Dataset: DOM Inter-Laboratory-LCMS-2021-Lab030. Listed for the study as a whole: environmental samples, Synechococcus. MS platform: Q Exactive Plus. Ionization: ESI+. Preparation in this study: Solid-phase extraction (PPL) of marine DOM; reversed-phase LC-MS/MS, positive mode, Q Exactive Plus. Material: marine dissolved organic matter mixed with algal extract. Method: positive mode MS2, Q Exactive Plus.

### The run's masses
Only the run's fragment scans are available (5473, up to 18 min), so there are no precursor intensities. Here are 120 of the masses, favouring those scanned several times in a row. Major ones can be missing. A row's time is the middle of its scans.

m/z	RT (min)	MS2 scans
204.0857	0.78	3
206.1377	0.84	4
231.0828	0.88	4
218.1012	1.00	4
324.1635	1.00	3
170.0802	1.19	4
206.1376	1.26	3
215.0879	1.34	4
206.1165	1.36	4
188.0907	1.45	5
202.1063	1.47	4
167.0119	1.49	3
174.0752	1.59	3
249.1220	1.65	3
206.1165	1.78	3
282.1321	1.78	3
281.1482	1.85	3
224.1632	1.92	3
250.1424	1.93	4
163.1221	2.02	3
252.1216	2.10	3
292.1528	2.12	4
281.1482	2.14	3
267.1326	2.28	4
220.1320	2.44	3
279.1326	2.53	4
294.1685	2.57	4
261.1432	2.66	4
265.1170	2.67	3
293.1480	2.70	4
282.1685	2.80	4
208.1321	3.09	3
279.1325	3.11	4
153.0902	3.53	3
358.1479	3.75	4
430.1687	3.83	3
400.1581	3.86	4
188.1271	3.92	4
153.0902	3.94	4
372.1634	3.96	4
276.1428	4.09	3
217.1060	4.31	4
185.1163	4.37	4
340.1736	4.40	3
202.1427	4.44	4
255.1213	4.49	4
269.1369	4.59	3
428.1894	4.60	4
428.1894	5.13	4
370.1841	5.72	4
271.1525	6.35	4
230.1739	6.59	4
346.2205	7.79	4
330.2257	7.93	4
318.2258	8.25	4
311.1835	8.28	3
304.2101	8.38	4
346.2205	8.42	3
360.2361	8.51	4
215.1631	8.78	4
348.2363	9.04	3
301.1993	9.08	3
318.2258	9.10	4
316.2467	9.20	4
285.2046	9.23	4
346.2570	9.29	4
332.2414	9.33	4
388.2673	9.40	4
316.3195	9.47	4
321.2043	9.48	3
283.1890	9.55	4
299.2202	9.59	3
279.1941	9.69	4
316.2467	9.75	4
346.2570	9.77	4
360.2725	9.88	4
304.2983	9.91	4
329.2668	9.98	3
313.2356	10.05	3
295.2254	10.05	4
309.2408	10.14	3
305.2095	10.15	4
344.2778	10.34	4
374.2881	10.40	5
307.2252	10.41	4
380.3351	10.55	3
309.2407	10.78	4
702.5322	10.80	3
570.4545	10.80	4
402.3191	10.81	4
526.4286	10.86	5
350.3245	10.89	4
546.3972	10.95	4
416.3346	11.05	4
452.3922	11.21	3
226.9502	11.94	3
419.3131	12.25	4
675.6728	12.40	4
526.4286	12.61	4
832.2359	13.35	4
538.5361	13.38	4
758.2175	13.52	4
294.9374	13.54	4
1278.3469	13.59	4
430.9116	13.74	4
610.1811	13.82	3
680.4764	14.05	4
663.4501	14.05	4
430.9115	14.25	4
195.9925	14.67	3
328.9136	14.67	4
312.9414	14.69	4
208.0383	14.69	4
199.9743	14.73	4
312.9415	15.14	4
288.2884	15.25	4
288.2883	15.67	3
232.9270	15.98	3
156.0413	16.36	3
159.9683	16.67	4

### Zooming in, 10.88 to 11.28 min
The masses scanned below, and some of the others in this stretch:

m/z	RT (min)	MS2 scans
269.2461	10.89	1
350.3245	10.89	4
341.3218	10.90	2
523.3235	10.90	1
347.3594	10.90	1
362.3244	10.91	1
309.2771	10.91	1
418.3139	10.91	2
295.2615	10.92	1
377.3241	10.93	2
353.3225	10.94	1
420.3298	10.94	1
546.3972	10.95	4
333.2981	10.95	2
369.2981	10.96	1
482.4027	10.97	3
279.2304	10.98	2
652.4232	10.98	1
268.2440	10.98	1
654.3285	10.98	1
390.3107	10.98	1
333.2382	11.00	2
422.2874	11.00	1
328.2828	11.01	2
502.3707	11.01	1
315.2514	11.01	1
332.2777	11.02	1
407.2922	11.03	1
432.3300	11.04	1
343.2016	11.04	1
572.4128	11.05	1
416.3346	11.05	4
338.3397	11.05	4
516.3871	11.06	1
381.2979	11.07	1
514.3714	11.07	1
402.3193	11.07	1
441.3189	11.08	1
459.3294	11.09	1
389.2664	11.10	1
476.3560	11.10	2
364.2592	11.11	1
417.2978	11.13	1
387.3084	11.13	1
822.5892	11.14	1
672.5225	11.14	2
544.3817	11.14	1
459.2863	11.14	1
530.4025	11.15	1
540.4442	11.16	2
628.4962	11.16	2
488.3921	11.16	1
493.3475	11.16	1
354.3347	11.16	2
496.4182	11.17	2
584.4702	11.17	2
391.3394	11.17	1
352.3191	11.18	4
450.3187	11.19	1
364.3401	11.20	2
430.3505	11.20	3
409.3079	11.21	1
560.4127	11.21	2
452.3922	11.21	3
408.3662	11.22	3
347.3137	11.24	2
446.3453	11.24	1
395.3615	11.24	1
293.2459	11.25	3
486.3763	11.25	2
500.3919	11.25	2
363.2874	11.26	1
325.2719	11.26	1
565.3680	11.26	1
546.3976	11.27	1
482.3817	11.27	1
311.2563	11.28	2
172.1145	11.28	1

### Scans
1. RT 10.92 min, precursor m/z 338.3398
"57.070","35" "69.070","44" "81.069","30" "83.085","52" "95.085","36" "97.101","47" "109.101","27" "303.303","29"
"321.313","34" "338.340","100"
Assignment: Likely formula C22H43NO ([M+H]+, ion C22H44NO+). (p = 0.95). Class: Fatty Acyls.
Assigned peaks: 57.070 C4H9+; 69.070 C5H9+; 81.069 C6H9+; 83.085 C6H11+; 95.085 C7H11+; 97.101 C7H13+; 109.101 C8H13+; 303.303 C22H39+ (loss of H2O + NH3); 321.313 C22H41O+ (loss of NH3); 338.340 C22H44NO+ (precursor)

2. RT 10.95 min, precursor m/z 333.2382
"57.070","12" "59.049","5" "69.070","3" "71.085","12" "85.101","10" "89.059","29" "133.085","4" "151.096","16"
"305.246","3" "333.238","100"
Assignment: A weak lead: FA 18:2;O methyl ester, C19H34O3, [M+Na]+. Another ion of the same compound would help confirm this. (p = 0.63).
Assigned peaks: 57.070 C4H9+; 59.049 C3H7O+; 69.070 C5H9+; 71.085 C5H11+; 85.101 C6H13+; 333.238 C19H34NaO3+ (precursor)

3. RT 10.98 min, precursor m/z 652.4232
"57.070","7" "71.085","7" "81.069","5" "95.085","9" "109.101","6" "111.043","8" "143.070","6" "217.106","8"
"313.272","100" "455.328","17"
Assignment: Ranked ion formulas (unconfirmed): C32H62NO12+, score 0.60. The first would be C32H58O12 as [M+NH4]+. Under C32H62NO12+: assigned product ions: 313.272 C19H37O3+, 217.106 C10H17O5+, 143.070 C7H11O3+, 111.043 C6H7O2+, 109.101 C8H13+, 95.085 C7H11+, 81.069 C6H9+, 71.085 C5H11+, 57.070 C4H9+. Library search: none.

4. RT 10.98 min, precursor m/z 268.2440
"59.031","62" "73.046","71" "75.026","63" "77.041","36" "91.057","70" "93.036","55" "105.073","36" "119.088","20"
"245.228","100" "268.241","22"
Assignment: Formula: undetermined. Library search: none.

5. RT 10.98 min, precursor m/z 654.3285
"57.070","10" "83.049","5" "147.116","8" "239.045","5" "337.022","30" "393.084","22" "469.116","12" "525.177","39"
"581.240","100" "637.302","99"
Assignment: Tentatively CC(C)(C)c1ccc(OP2(=O)OCC3(CO2)COP(=O)(Oc2ccc(C(C)(C)C)cc2C(C)(C)C)OC3)c(C(C)(C)C)c1 (C33H50O8P2, [M+NH4]+). (p = 0.66). Class: Organic phosphoric acids and derivatives.
Candidates for C33H50O8P2 [M+NH4]+, with the chance of each: CC(C)(C)c1ccc(OP2(=O)OCC3(CO2)COP(=O)(Oc2ccc(C(C)(C)C)cc2C(C)(C)C)OC3)c(C(C)(C)C)c1: 0.66; not listed: 0.34
Assigned peaks: 57.070 C4H9+; 83.049 C5H7O+; 147.116 C11H15+; 239.045 C11H12O4P+; 337.022 C11H15O8P2+; 393.084 C15H23O8P2+; 469.116 C21H27O8P2+ (loss of C12H27N); 525.177 C25H35O8P2+ (loss of C8H19N); 581.240 C29H43O8P2+ (loss of C4H11N); 637.302 C33H51O8P2+ (loss of NH3)

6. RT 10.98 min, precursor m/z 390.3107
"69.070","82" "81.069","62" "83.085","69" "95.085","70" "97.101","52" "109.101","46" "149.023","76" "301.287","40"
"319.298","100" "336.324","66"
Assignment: Fragments with one fitting formula: 109.101 C8H13+, 97.101 C7H13+, 95.085 C7H11+, 83.085 C6H11+, 81.069 C6H9+, 69.070 C5H9+. Formula: undetermined. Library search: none.

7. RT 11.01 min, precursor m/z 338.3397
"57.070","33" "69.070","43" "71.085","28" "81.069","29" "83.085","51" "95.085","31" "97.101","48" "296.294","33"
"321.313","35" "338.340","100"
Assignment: Likely formula C22H43NO ([M+H]+, ion C22H44NO+). (p = 0.94). Class: Fatty Acyls.
Assigned peaks: 57.070 C4H9+; 69.070 C5H9+; 71.085 C5H11+; 81.069 C6H9+; 83.085 C6H11+; 95.085 C7H11+; 97.101 C7H13+; 296.294 C19H38NO+ (loss of C3H6); 321.313 C22H41O+ (loss of NH3); 338.340 C22H44NO+ (precursor)

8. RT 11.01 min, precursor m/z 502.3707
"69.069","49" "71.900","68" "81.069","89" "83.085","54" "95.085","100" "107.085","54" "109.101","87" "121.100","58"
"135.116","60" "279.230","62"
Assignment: Best ion formula, uncertain: C27H52NO7+.
Assigned peaks: 69.069 C5H9+; 81.069 C6H9+; 83.085 C6H11+; 95.085 C7H11+; 107.085 C8H11+; 109.101 C8H13+; 121.100 C9H13+; 135.116 C10H15+; 279.230 C18H31O2+

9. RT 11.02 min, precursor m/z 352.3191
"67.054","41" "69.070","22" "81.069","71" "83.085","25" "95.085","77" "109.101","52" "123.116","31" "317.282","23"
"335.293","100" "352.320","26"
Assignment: A weak lead: FA 22:3, C22H38O2, [M+NH4]+. (p = 0.54).
Assigned peaks: 67.054 C5H7+; 69.070 C5H9+; 81.069 C6H9+; 83.085 C6H11+; 95.085 C7H11+; 109.101 C8H13+; 123.116 C9H15+; 317.282 C22H37O+ (loss of H2O + NH3); 335.293 C22H39O2+ (loss of NH3); 352.320 C22H42NO2+ (precursor)

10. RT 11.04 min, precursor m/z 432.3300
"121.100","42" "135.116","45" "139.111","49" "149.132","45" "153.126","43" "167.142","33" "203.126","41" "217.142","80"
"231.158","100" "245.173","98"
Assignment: Likely formula C23H42O6 ([M+NH4]+, ion C23H46NO6+). (p = 0.94).
Assigned peaks: 121.100 C9H13+; 135.116 C10H15+; 139.111 C9H15O+; 149.132 C11H17+; 153.126 C10H17O+; 167.142 C11H19O+; 203.126 C10H19O4+; 217.142 C11H21O4+; 231.158 C12H23O4+; 245.173 C13H25O4+ (loss of C10H21NO2)

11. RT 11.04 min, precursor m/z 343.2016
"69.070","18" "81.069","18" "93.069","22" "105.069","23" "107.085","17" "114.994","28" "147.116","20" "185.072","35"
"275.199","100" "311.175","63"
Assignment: Mass differences fit CH4O to 311.175. Fragments with one fitting formula: 147.116 C11H15+, 107.085 C8H11+, 105.069 C8H9+, 93.069 C7H9+, 81.069 C6H9+, 69.070 C5H9+. Ranked ion formulas (unconfirmed): C18H32O4P+, score 0.23. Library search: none.

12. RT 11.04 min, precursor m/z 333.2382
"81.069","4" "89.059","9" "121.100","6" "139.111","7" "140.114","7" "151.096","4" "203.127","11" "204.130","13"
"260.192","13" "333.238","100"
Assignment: Composition C19H34NaO3+; not identified further. Another ion of the same compound would help confirm this.

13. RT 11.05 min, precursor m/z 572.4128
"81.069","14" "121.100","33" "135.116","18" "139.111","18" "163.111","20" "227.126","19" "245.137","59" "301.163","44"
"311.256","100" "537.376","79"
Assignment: Best ion formula, uncertain: C31H58NO8+.
Assigned peaks: 81.069 C6H9+; 121.100 C9H13+; 135.116 C10H15+; 139.111 C9H15O+; 163.111 C11H15O+; 227.126 C12H19O4+; 245.137 C12H21O5+; 301.163 C15H25O6+; 311.256 C19H35O3+; 537.376 C31H53O7+ (loss of H2O + NH3)

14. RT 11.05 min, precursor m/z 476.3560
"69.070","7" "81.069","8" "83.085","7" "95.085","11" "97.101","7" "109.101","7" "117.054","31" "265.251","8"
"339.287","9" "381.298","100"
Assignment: Likely formula C25H46O7 ([M+NH4]+, ion C25H50NO7+). (p = 0.98).
Candidates for C25H46O7 [M+NH4]+, with the chance of each: CCCCCCCCCCCCCCCC(CC(=O)OC(CO)COC(C)=O)OC(C)=O: 0.09; not listed: 0.91
Assigned peaks: 69.070 C5H9+; 81.069 C6H9+; 83.085 C6H11+; 95.085 C7H11+; 97.101 C7H13+; 109.101 C8H13+; 117.054 C5H9O3+; 265.251 C18H33O+; 339.287 C21H39O3+ (loss of C4H11NO4); 381.298 C23H41O4+

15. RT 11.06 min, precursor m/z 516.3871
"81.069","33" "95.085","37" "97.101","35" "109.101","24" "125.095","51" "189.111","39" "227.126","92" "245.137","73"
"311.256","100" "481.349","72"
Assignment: Best ion formula, uncertain: C28H54NO7+.
Assigned peaks: 81.069 C6H9+; 95.085 C7H11+; 97.101 C7H13+; 109.101 C8H13+; 125.095 C8H13O+; 189.111 C9H17O4+; 227.126 C12H19O4+; 245.137 C12H21O5+; 311.256 C19H35O3+; 481.349 C28H49O6+ (loss of H2O + NH3)

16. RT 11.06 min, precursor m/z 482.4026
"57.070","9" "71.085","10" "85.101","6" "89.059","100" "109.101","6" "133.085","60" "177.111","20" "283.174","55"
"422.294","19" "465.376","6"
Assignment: Likely formula C25H52O7 ([M+NH4]+, ion C25H56NO7+). (p = 0.83).
Candidates for C25H52O7 [M+NH4]+, with the chance of each: CCCCCCCCCCCCCOCCOCCOCCOCCOCCOCCO: 0.13; CCCCCCCCCCCC(C)OCCOCCOCCOCCOCCOCCO (in silico): 0.07; not listed: 0.80
Assigned peaks: 57.070 C4H9+; 71.085 C5H11+; 85.101 C6H13+; 109.101 C8H13+; 283.174 C12H27O7+ (loss of C13H29N); 465.376 C25H53O7+ (loss of NH3)

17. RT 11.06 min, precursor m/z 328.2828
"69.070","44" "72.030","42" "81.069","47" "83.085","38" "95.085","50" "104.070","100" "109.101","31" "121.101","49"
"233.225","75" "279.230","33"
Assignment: Elutes with scan 2, and together they fit one molecule, C19H34O3, as [M+Na]+ there and [M+NH4]+ here. That would make the ion C19H38NO3+.
Assigned peaks: 69.070 C5H9+; 81.069 C6H9+; 83.085 C6H11+; 95.085 C7H11+; 109.101 C8H13+; 121.101 C9H13+; 233.225 C17H29+; 279.230 C18H31O2+

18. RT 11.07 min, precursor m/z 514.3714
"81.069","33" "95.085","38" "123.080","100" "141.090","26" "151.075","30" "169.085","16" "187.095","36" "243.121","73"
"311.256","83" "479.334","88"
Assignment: Best ion formula, uncertain: C28H52NO7+.
Assigned peaks: 81.069 C6H9+; 95.085 C7H11+; 123.080 C8H11O+; 141.090 C8H13O2+; 151.075 C9H11O2+; 169.085 C9H13O3+; 187.095 C9H15O4+; 243.121 C12H19O5+; 311.256 C19H35O3+; 479.334 C28H47O6+ (loss of H2O + NH3)

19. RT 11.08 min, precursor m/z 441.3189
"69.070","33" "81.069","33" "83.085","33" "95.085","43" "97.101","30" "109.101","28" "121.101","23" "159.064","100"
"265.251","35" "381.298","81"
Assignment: Appears at about the same time as scan 14, and the two masses fit one molecule, C25H46O7, as [M+NH4]+ there and [M+H-H2O]+ here. That would make the ion C25H45O6+.
Assigned peaks: 69.070 C5H9+; 81.069 C6H9+; 83.085 C6H11+; 95.085 C7H11+; 97.101 C7H13+; 109.101 C8H13+; 121.101 C9H13+; 159.064 C7H11O4+; 265.251 C18H33O+ (loss of C7H12O5); 381.298 C23H41O4+ (loss of C2H4O2)

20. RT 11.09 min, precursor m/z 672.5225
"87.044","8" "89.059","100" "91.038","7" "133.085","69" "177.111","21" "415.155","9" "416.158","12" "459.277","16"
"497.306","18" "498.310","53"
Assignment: [M+NH4]+ of C34H70O11; a weak lead is CCCCCCCCCCCCCCOCCOCCOCCOCCOCCOCCOCCOCCOCCOCCO or something close to it. (p = 0.50).
Candidates for C34H70O11 [M+NH4]+, with the chance of each: CCCCCCCCCCCCCCOCCOCCOCCOCCOCCOCCOCCOCCOCCOCCO: 0.26; not listed: 0.74
Assigned peaks: 87.044 C4H7O2+; 89.059 C4H9O2+; 91.038 C3H7O3+; 133.085 C6H13O3+; 177.111 C8H17O4+; 459.277 C20H43O11+

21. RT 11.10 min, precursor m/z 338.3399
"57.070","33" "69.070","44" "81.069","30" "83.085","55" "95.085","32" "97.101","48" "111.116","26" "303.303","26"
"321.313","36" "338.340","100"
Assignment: Likely formula C22H43NO ([M+H]+, ion C22H44NO+). (p = 0.95). Class: Fatty Acyls.
Assigned peaks: 57.070 C4H9+; 69.070 C5H9+; 81.069 C6H9+; 83.085 C6H11+; 95.085 C7H11+; 97.101 C7H13+; 111.116 C8H15+; 303.303 C22H39+ (loss of H2O + NH3); 321.313 C22H41O+ (loss of NH3); 338.340 C22H44NO+ (precursor)

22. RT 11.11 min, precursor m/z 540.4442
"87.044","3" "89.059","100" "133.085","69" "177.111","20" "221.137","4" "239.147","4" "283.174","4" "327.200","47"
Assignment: [M+NH4]+ of C28H58O8; a weak lead is CCCCCCCCCCCCCCOCCOCCOCCOCCOCCOCCOCCO or something close to it. (p = 0.61). Class: Organooxygen compounds.
Assigned peaks: 239.147 C10H23O6+; 327.200 C14H31O8+

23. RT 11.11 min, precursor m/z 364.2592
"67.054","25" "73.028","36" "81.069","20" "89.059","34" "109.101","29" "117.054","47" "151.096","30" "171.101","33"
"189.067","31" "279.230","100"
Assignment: Fragments with one fitting formula: 171.101 C9H15O3+, 151.096 C6H15O4+, 117.054 C5H9O3+, 109.101 C8H13+, 89.059 C4H9O2+, 81.069 C6H9+, 73.028 C3H5O2+, 67.054 C5H7+. Often a marker: 89.059 (polyethylene glycol unit); isomers are possible. Ranked ion formulas (unconfirmed): C18H39NO4P+, score 0.17. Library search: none.

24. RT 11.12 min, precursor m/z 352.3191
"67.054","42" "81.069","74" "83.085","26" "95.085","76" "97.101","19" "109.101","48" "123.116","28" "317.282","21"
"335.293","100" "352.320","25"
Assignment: A weak lead: FA 22:3, C22H38O2, [M+NH4]+. (p = 0.54).
Assigned peaks: 67.054 C5H7+; 81.069 C6H9+; 83.085 C6H11+; 95.085 C7H11+; 97.101 C7H13+; 109.101 C8H13+; 123.116 C9H15+; 317.282 C22H37O+ (loss of H2O + NH3); 335.293 C22H39O2+ (loss of NH3); 352.320 C22H42NO2+ (precursor)

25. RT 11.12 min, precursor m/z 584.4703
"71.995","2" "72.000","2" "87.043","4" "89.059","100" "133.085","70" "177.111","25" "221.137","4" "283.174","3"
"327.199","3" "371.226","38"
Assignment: [M+NH4]+ of C30H62O9; a weak lead is CCCCCCCCCCCCCCOCCOCCOCCOCCOCCOCCOCCOCCO or something close to it. (p = 0.60).
Assigned peaks: 89.059 C4H9O2+; 133.085 C6H13O3+; 177.111 C8H17O4+; 371.226 C16H35O9+

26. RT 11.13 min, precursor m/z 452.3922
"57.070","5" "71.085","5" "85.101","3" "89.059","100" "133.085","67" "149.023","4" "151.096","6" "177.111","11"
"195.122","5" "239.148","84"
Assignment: Likely CCCCCCCCCCCCCCOCCOCCOCCOCCOCCO or a close isomer (C24H50O6, [M+NH4]+). (p = 0.75). Class: Organooxygen compounds.
Assigned peaks: 57.070 C4H9+; 71.085 C5H11+; 151.096 C6H15O4+; 195.122 C8H19O5+; 239.148 C10H23O6+

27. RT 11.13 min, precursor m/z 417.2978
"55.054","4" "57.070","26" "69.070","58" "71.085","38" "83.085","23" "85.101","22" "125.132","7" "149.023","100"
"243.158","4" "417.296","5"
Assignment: Best ion formula, uncertain: C26H41O4+. (p = 0.57).
Assigned peaks: 55.054 C4H7+; 57.070 C4H9+; 69.070 C5H9+; 71.085 C5H11+; 83.085 C6H11+; 85.101 C6H13+; 125.132 C9H17+; 149.023 C8H5O3+; 243.158 C13H23O4+ (loss of C13H18); 417.296 C26H41O4+ (precursor)

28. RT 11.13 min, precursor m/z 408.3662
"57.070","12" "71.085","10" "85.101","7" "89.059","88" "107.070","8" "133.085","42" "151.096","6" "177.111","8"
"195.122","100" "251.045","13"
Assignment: [M+NH4]+ of C22H46O5; a weak lead is 2-[2-[2-(2-tetradecoxyethoxy)ethoxy]ethoxy]ethanol, CCCCCCCCCCCCCCOCCOCCOCCOCCO or something close to it. (p = 0.63).
Assigned peaks: 57.070 C4H9+; 71.085 C5H11+; 85.101 C6H13+; 107.070 C4H11O3+; 151.096 C6H15O4+; 195.122 C8H19O5+

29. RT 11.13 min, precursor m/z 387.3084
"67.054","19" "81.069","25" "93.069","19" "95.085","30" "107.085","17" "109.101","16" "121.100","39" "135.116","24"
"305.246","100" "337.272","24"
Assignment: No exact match. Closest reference: 13,14-dihydro Prostaglandin F1-alpha, CCCCCC(O)CCC1C(O)CC(O)C1CCCCCCC(=O)O ([M+H]+ 359.2792), shifted by +28.0313 (+C2H4). Ion C22H43O5+, neutral C22H42O5. Treat the relationship as a lead only.
Assigned peaks: 67.054 C5H7+; 81.069 C6H9+; 93.069 C7H9+; 95.085 C7H11+; 107.085 C8H11+; 109.101 C8H13+; 121.100 C9H13+; 135.116 C10H15+; 305.246 C20H33O2+

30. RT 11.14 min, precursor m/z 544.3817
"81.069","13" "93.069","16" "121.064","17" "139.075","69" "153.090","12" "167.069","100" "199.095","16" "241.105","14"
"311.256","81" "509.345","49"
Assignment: Likely formula C29H50O8 ([M+NH4]+, ion C29H54NO8+). (p = 1.00). Class: Glycerolipids.
Assigned peaks: 81.069 C6H9+; 93.069 C7H9+; 121.064 C8H9O+; 139.075 C8H11O2+; 153.090 C9H13O2+; 167.069 C9H11O3+; 199.095 C10H15O4+; 241.105 C12H17O5+; 311.256 C19H35O3+; 509.345 C29H49O7+ (loss of H2O + NH3)

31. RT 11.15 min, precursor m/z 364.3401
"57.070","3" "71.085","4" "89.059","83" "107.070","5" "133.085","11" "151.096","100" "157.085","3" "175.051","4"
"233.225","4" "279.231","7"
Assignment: [M+NH4]+ of C20H42O4; a weak lead is 2-[2-(2-tetradecoxyethoxy)ethoxy]ethanol, CCCCCCCCCCCCCCOCCOCCOCCO or something close to it. (p = 0.58).
Assigned peaks: 107.070 C4H11O3+; 151.096 C6H15O4+

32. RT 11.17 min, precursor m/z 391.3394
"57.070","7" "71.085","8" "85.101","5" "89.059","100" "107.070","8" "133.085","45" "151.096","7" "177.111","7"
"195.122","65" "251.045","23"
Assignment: Elutes with scan 28, and the two masses fit one molecule, C22H46O5, as [M+NH4]+ there and [M+H]+ here. Likely 2-[2-[2-(2-tetradecoxyethoxy)ethoxy]ethoxy]ethanol, CCCCCCCCCCCCCCOCCOCCOCCOCCO or a close isomer (C22H46O5, [M+H]+). (p = 0.71). Class: Organooxygen compounds.
Assigned peaks: 57.070 C4H9+; 71.085 C5H11+; 85.101 C6H13+; 107.070 C4H11O3+; 151.096 C6H15O4+; 195.122 C8H19O5+ (loss of C14H28)

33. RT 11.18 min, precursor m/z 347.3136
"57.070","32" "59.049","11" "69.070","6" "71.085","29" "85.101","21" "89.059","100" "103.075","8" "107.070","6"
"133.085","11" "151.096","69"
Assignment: Appears at about the same time as scan 31, and the two masses fit one molecule, C20H42O4, as [M+NH4]+ there and [M+H]+ here. [M+H]+ of C20H42O4; a weak lead is 2-[2-(2-tetradecoxyethoxy)ethoxy]ethanol, CCCCCCCCCCCCCCOCCOCCOCCO or something close to it. (p = 0.70). Class: Organooxygen compounds.
Assigned peaks: 57.070 C4H9+; 59.049 C3H7O+; 69.070 C5H9+; 71.085 C5H11+; 85.101 C6H13+; 103.075 C5H11O2+; 107.070 C4H11O3+; 151.096 C6H15O4+ (loss of C14H28)

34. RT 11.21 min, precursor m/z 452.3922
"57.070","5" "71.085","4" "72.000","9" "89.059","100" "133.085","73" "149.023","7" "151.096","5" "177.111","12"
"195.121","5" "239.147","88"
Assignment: Likely CCCCCCCCCCCCCCOCCOCCOCCOCCOCCO or a close isomer (C24H50O6, [M+NH4]+). (p = 0.74). Class: Organooxygen compounds.
Assigned peaks: 57.070 C4H9+; 151.096 C6H15O4+; 195.121 C8H19O5+; 239.147 C10H23O6+

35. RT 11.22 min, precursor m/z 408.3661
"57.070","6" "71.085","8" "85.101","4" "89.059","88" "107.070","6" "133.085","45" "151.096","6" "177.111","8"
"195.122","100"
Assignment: Comes out with scan 32, and the two masses fit one molecule, C22H46O5, as [M+H]+ there and [M+NH4]+ here. [M+NH4]+ of C22H46O5; a weak lead is 2-[2-[2-(2-tetradecoxyethoxy)ethoxy]ethoxy]ethanol, CCCCCCCCCCCCCCOCCOCCOCCOCCO or something close to it. (p = 0.64). Class: Organooxygen compounds.
Assigned peaks: 57.070 C4H9+; 71.085 C5H11+; 107.070 C4H11O3+; 151.096 C6H15O4+; 195.122 C8H19O5+

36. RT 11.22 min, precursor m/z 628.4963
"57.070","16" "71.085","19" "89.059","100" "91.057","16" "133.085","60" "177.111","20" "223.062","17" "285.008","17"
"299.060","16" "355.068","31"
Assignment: Likely formula C32H66O10 ([M+NH4]+, ion C32H70NO10+). (p = 0.92). Class: Organooxygen compounds. A better scan would help confirm this.
Candidates for C32H66O10 [M+NH4]+, with the chance of each: CCCCCCCCCCCCCCOCCOCCOCCOCCOCCOCCOCCOCCOCCO: 0.45; not listed: 0.55
Assigned peaks: 57.070 C4H9+; 71.085 C5H11+; 89.059 C4H9O2+; 133.085 C6H13O3+; 177.111 C8H17O4+

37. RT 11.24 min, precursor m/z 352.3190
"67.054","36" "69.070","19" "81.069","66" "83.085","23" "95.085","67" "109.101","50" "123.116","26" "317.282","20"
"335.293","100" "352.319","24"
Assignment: A weak lead: FA 22:3, C22H38O2, [M+NH4]+. (p = 0.51).
Assigned peaks: 67.054 C5H7+; 69.070 C5H9+; 81.069 C6H9+; 83.085 C6H11+; 95.085 C7H11+; 109.101 C8H13+; 123.116 C9H15+; 317.282 C22H37O+ (loss of H2O + NH3); 335.293 C22H39O2+ (loss of NH3); 352.319 C22H42NO2+ (precursor)

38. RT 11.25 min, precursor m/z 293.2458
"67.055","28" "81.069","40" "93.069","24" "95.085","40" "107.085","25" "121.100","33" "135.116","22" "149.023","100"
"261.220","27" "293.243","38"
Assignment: Composition C19H33O2+; not identified further. (p = 1.00).
Assigned peaks: 67.055 C5H7+; 81.069 C6H9+; 93.069 C7H9+; 95.085 C7H11+ (loss of C12H22O2); 107.085 C8H11+ (loss of C11H22O2); 121.100 C9H13+ (loss of C10H20O2); 135.116 C10H15+ (loss of C9H18O2); 261.220 C18H29O+ (loss of CH4O); 293.243 C19H33O2+ (precursor)

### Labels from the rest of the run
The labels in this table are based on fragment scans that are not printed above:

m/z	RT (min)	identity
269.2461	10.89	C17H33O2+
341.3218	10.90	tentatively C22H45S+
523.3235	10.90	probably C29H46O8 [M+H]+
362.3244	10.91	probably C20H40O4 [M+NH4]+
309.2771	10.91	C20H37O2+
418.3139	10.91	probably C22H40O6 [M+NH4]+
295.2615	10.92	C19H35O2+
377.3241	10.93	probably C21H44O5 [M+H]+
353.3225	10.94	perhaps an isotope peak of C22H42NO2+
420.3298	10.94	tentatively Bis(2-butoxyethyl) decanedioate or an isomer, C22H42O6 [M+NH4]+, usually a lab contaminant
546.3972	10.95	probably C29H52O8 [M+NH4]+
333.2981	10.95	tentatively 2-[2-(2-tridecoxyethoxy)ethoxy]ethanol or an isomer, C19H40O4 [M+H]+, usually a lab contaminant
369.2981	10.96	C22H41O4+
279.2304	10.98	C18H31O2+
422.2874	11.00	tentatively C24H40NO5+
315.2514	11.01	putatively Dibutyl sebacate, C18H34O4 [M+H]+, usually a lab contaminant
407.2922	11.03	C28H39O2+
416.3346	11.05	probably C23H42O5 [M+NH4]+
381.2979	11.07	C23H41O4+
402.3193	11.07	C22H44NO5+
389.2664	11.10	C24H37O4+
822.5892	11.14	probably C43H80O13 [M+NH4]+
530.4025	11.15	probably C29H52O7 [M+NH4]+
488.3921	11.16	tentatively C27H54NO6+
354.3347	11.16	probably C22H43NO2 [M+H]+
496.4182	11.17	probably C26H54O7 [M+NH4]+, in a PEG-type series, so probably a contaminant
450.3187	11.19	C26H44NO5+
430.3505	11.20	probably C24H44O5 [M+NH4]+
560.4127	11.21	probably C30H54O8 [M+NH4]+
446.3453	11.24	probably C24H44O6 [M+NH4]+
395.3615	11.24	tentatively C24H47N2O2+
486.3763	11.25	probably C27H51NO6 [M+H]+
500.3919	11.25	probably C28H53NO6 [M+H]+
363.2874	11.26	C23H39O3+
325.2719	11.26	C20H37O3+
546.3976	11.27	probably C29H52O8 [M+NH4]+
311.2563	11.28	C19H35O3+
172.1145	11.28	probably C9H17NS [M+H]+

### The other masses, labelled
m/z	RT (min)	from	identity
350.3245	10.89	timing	probably [M+NH4]+ of the molecule that gives 333.2981 (tentatively 2-[2-(2-tridecoxyethoxy)ethoxy]ethanol or an isomer), usually a lab contaminant
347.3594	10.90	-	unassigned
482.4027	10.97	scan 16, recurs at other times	probably C25H52O7 [M+NH4]+ (perhaps background, or a peak's tail)
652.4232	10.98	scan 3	unassigned
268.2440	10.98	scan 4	unassigned
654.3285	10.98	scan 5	tentatively CC(C)(C)c1ccc(OP2(=O)OCC3(CO2)COP(=O)(Oc2ccc(C(C)(C)C)cc2C(C)(C)C)OC3)c(C(C)(C)C)c1, C33H50O8P2 [M+NH4]+, usually a lab contaminant
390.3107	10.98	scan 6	unassigned
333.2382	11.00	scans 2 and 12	tentatively FA 18:2;O methyl ester, C19H34O3 [M+Na]+
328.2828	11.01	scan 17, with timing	probably [M+NH4]+ of the molecule that gives 333.2382 (tentatively FA 18:2;O methyl ester)
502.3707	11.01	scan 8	tentatively C27H52NO7+
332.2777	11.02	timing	probably [M+NH4]+ of the molecule that gives 315.2514 (putatively Dibutyl sebacate), usually a lab contaminant
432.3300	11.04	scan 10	probably C23H42O6 [M+NH4]+, in a PEG-type series, so probably a contaminant
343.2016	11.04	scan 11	unassigned
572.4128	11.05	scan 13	tentatively C31H58NO8+
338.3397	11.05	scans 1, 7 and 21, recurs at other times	probably C22H43NO [M+H]+ (perhaps background, or a peak's tail)
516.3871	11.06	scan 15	tentatively C28H54NO7+
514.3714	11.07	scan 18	tentatively C28H52NO7+
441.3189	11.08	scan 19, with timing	probably [M+H-H2O]+ of the molecule that gives 476.3560 (C25H46O7), in a PEG-type series, so probably a contaminant
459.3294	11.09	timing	probably [M+H]+ of the molecule that gives 476.3560 (C25H46O7), in a PEG-type series, so probably a contaminant
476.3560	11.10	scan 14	probably C25H46O7 [M+NH4]+, in a PEG-type series, so probably a contaminant
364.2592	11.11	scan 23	unassigned
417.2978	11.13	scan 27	tentatively C26H41O4+
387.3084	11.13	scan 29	probably C22H42O5 [M+H]+
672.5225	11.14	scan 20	tentatively CCCCCCCCCCCCCCOCCOCCOCCOCCOCCOCCOCCOCCOCCOCCO or an isomer, C34H70O11 [M+NH4]+, usually a lab contaminant
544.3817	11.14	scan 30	probably C29H50O8 [M+NH4]+
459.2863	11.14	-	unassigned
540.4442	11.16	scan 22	tentatively CCCCCCCCCCCCCCOCCOCCOCCOCCOCCOCCOCCO or an isomer, C28H58O8 [M+NH4]+, usually a lab contaminant
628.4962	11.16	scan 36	probably C32H66O10 [M+NH4]+, in a PEG-type series, so probably a contaminant
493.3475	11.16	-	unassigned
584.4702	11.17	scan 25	tentatively CCCCCCCCCCCCCCOCCOCCOCCOCCOCCOCCOCCOCCO or an isomer, C30H62O9 [M+NH4]+, usually a lab contaminant
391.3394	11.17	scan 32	likely 2-[2-[2-(2-tetradecoxyethoxy)ethoxy]ethoxy]ethanol or an isomer, C22H46O5 [M+H]+, usually a lab contaminant
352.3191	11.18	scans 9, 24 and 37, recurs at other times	tentatively FA 22:3, C22H38O2 [M+NH4]+ (perhaps background, or a peak's tail)
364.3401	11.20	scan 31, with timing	probably [M+NH4]+ of the molecule that gives 347.3137 (tentatively 2-[2-(2-tetradecoxyethoxy)ethoxy]ethanol or an isomer), usually a lab contaminant
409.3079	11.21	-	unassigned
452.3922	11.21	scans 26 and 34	likely CCCCCCCCCCCCCCOCCOCCOCCOCCOCCO or an isomer, C24H50O6 [M+NH4]+, usually a lab contaminant
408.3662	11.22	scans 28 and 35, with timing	probably [M+NH4]+ of the molecule that gives 391.3394 (C22H46O5), usually a lab contaminant
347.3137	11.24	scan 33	tentatively 2-[2-(2-tetradecoxyethoxy)ethoxy]ethanol or an isomer, C20H42O4 [M+H]+, usually a lab contaminant
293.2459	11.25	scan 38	C19H33O2+
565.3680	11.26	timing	probably [M+Na]+ of the molecule that gives 560.4127 (C30H54O8)
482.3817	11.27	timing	probably [M+H-H2O]+ of the molecule that gives 500.3919 (C28H53NO6)

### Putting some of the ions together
- At 10.95 min, 2 masses probably come from one molecule, tentatively 2-[2-(2-tridecoxyethoxy)ethoxy]ethanol or an isomer (C19H40O4), usually a lab contaminant: 333.2981 [M+H]+ and 350.3245 [M+NH4]+.
- At 11.00 min, 2 masses probably come from one molecule, tentatively FA 18:2;O methyl ester (C19H34O3): 333.2382 [M+Na]+ and 328.2828 [M+NH4]+.
- At 11.01 min, 2 masses probably come from one molecule, putatively Dibutyl sebacate (C18H34O4), usually a lab contaminant: 315.2514 [M+H]+ and 332.2777 [M+NH4]+.
- At 11.10 min, 3 masses probably come from one molecule, C25H46O7, in a PEG-type series, so probably a contaminant: 476.3560 [M+NH4]+, 459.3294 [M+H]+ and 441.3189 [M+H-H2O]+.
- At 11.17 min, 2 masses probably come from one molecule, likely 2-[2-[2-(2-tetradecoxyethoxy)ethoxy]ethoxy]ethanol or an isomer (C22H46O5), usually a lab contaminant: 391.3394 [M+H]+ and 408.3662 [M+NH4]+.
- At 11.21 min, 2 masses probably come from one molecule, C30H54O8: 560.4127 [M+NH4]+ and 565.3680 [M+Na]+.
- At 11.24 min, 2 masses probably come from one molecule, tentatively 2-[2-(2-tetradecoxyethoxy)ethoxy]ethanol or an isomer (C20H42O4), usually a lab contaminant: 347.3137 [M+H]+ and 364.3401 [M+NH4]+.
- At 11.25 min, 2 masses probably come from one molecule, C28H53NO6: 500.3919 [M+H]+ and 482.3817 [M+H-H2O]+.